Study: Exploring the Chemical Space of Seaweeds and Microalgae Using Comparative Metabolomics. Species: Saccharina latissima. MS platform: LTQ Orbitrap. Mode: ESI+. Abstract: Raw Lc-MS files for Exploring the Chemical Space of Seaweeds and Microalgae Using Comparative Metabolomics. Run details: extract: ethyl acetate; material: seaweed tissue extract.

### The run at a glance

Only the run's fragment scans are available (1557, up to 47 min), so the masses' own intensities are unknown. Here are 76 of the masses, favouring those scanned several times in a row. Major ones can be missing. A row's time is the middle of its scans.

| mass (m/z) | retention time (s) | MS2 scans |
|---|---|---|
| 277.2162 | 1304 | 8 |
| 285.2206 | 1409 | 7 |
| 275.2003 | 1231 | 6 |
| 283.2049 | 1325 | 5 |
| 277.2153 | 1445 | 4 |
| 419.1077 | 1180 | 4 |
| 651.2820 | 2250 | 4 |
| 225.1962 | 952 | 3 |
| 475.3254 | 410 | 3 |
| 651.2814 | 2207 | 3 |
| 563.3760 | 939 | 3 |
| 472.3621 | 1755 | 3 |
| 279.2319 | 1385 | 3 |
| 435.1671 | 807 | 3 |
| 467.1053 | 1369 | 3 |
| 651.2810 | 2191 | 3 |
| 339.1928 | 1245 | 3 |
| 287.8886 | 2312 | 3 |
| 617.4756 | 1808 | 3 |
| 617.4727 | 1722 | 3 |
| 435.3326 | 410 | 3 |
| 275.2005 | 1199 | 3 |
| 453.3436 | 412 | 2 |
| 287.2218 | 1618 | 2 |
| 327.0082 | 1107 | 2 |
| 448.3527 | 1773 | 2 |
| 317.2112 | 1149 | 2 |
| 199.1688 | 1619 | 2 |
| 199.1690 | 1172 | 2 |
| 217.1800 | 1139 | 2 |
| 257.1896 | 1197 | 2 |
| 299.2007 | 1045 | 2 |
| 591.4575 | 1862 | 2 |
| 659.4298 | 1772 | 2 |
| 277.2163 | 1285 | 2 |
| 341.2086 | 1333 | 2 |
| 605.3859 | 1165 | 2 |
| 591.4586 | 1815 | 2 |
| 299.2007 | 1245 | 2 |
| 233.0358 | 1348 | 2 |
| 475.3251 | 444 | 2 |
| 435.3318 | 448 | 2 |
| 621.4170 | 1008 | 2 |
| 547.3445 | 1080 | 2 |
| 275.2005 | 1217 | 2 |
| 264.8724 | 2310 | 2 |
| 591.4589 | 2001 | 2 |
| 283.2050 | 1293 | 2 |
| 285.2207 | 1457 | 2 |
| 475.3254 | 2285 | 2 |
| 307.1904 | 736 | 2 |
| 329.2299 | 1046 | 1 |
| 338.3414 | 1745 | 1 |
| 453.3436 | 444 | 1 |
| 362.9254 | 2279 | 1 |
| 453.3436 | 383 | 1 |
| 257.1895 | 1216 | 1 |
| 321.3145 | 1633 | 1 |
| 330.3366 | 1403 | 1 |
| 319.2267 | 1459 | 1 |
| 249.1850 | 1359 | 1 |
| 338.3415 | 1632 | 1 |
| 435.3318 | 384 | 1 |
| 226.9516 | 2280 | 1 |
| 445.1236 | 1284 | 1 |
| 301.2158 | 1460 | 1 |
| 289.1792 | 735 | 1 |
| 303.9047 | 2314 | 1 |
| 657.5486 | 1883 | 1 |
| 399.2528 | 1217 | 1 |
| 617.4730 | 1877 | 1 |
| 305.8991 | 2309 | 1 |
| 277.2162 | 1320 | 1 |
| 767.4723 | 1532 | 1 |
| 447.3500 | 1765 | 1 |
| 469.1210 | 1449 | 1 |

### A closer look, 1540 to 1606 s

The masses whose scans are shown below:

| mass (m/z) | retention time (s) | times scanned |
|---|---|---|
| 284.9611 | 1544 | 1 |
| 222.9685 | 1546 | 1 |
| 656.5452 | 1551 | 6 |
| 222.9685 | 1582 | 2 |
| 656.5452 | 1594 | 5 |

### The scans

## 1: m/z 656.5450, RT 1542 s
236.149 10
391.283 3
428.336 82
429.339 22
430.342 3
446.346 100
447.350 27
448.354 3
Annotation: Tentative composition C38H74NO7+.

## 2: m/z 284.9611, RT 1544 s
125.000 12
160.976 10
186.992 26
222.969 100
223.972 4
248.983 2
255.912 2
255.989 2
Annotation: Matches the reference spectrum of Tris(2-chloroethyl) phosphate. Formula C6H12Cl3O4P, ion [M+H]+, structure O=P(OCCCl)(OCCCl)OCCCl.

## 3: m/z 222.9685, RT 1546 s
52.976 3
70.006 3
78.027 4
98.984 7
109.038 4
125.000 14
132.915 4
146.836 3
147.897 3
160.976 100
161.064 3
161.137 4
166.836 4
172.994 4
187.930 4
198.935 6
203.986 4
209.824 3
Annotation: Composition C4H10Cl2O4P+; not identified further. Possibly formed in the source. (p = 0.95)

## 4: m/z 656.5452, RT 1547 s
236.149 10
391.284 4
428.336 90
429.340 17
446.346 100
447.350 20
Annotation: Tentative composition C38H74NO7+.

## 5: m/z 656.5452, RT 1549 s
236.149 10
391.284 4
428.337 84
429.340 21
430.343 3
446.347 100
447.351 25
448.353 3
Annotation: Tentative composition C38H74NO7+.

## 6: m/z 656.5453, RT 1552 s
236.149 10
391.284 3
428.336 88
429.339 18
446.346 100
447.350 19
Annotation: Tentative composition C38H74NO7+.

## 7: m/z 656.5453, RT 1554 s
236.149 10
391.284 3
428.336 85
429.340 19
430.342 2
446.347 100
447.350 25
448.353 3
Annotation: Tentative composition C38H74NO7+.

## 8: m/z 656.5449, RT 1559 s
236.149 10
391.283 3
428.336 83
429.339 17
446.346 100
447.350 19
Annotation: Tentative composition C38H74NO7+.

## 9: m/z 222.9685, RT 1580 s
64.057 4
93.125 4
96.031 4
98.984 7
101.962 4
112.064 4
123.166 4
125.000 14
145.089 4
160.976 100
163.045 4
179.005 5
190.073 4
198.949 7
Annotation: Composition C4H10Cl2O4P+; not identified further. Possibly formed in the source. (p = 0.95)

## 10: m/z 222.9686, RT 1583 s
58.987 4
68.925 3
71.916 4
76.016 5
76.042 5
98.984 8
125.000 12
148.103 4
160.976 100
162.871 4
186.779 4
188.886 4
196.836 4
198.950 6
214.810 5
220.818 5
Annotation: Composition C4H10Cl2O4P+; not identified further. Possibly formed in the source. (p = 0.95)

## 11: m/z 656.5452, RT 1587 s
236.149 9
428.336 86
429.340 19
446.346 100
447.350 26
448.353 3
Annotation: Tentative composition C38H74NO7+.

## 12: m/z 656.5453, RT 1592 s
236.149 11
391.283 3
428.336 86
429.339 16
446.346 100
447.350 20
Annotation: Tentative composition C38H74NO7+.

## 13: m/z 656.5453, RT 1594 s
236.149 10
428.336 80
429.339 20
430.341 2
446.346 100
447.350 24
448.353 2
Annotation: Tentative composition C38H74NO7+.

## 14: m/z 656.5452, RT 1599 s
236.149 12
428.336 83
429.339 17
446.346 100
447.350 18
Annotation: Tentative composition C38H74NO7+.

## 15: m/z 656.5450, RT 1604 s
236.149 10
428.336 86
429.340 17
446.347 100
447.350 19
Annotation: Tentative composition C38H74NO7+.

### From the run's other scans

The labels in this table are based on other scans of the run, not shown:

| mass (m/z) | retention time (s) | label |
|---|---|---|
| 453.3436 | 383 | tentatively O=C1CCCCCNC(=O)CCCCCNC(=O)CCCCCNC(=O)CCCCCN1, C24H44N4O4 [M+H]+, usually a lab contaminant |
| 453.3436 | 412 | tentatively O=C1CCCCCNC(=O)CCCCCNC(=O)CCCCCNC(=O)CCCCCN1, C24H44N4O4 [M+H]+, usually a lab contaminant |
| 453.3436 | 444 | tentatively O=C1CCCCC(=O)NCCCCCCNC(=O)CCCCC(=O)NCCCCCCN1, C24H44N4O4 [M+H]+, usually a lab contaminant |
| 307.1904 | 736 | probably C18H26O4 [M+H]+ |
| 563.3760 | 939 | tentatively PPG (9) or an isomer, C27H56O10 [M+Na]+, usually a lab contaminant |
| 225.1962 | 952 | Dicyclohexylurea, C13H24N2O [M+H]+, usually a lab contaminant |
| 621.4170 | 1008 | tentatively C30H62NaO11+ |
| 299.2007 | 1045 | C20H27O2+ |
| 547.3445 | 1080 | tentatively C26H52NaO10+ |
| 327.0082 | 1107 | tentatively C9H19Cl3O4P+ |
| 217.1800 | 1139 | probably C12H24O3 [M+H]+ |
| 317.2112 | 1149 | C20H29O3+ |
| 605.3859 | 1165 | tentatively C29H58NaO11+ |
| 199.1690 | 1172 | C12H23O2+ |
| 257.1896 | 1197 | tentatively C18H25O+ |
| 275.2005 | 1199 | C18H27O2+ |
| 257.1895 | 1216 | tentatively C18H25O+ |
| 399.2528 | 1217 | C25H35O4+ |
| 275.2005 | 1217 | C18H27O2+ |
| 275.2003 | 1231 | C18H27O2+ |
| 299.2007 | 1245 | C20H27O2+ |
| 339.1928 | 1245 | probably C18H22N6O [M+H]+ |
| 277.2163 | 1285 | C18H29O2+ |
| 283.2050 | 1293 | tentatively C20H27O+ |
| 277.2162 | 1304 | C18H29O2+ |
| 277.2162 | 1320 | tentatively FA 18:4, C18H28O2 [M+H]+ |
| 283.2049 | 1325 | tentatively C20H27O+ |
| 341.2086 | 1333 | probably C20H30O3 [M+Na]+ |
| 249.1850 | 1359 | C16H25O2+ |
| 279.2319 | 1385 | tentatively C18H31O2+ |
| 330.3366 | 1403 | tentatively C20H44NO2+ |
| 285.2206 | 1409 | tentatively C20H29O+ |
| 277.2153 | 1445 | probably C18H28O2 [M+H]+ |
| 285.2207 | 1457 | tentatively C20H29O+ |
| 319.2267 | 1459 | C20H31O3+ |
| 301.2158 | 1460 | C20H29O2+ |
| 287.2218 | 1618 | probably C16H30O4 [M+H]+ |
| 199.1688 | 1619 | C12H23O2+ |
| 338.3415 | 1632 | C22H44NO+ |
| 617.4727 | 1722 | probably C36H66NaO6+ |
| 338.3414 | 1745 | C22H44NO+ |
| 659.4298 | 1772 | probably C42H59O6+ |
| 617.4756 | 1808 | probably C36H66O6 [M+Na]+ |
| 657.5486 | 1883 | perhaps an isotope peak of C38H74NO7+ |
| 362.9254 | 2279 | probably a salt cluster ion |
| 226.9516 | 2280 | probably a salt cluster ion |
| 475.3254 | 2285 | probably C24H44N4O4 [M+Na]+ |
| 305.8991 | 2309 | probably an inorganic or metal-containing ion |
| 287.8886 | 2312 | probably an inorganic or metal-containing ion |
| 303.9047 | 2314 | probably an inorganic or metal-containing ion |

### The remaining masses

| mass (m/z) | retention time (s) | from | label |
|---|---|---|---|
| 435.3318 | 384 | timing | probably [M+H-H2O]+ of the molecule that gives 453.3436 (tentatively O=C1CCCCCNC(=O)CCCCCNC(=O)CCCCCNC(=O)CCCCCN1), usually a lab contaminant |
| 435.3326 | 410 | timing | probably [M+H-H2O]+ of the molecule that gives 453.3436 (tentatively O=C1CCCCCNC(=O)CCCCCNC(=O)CCCCCNC(=O)CCCCCN1), usually a lab contaminant |
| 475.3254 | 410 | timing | probably [M+Na]+ of the molecule that gives 453.3436 (tentatively O=C1CCCCCNC(=O)CCCCCNC(=O)CCCCCNC(=O)CCCCCN1), usually a lab contaminant |
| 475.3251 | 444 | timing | probably [M+Na]+ of the molecule that gives 453.3436 (tentatively O=C1CCCCC(=O)NCCCCCCNC(=O)CCCCC(=O)NCCCCCCN1), usually a lab contaminant |
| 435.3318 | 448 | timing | probably [M+H-H2O]+ of the molecule that gives 453.3436 (tentatively O=C1CCCCC(=O)NCCCCCCNC(=O)CCCCC(=O)NCCCCCCN1), usually a lab contaminant |
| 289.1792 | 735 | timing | probably [M+H-H2O]+ of the molecule that gives 307.1904 (C18H26O4) |
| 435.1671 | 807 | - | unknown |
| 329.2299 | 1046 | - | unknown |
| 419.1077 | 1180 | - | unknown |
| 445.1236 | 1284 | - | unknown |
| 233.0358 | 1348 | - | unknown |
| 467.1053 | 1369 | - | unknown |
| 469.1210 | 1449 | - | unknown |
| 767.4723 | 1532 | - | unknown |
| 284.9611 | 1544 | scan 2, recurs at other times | putatively Tris(2-chloroethyl) phosphate, C6H12Cl3O4P [M+H]+, usually a lab contaminant (perhaps background, or a peak's tail) |
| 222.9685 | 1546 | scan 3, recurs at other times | probably C4H10Cl2O4P+ (perhaps background, or a peak's tail) |
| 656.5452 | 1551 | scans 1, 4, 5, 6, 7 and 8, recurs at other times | tentatively C38H74NO7+ (perhaps background, or a peak's tail) |
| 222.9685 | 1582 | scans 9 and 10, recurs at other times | probably C4H10Cl2O4P+ (perhaps background, or a peak's tail) |
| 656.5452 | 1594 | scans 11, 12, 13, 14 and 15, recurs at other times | tentatively C38H74NO7+ (perhaps background, or a peak's tail) |
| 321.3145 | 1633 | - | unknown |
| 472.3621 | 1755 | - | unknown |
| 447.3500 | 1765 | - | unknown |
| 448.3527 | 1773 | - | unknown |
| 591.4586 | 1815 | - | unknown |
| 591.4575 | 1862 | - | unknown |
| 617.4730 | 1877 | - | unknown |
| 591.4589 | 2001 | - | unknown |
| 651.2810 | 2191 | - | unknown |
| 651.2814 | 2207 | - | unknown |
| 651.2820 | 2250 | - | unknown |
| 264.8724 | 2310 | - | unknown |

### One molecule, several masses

- At 383 s, 2 masses probably come from one molecule, tentatively O=C1CCCCCNC(=O)CCCCCNC(=O)CCCCCNC(=O)CCCCCN1 (C24H44N4O4), usually a lab contaminant: 453.3436 [M+H]+ and 435.3318 [M+H-H2O]+.
- At 412 s, 3 masses probably come from one molecule, tentatively O=C1CCCCCNC(=O)CCCCCNC(=O)CCCCCNC(=O)CCCCCN1 (C24H44N4O4), usually a lab contaminant: 453.3436 [M+H]+, 475.3254 [M+Na]+ and 435.3326 [M+H-H2O]+.
- At 444 s, 3 masses probably come from one molecule, tentatively O=C1CCCCC(=O)NCCCCCCNC(=O)CCCCC(=O)NCCCCCCN1 (C24H44N4O4), usually a lab contaminant: 453.3436 [M+H]+, 475.3251 [M+Na]+ and 435.3318 [M+H-H2O]+.
- At 736 s, 2 masses probably come from one molecule, C18H26O4: 307.1904 [M+H]+ and 289.1792 [M+H-H2O]+.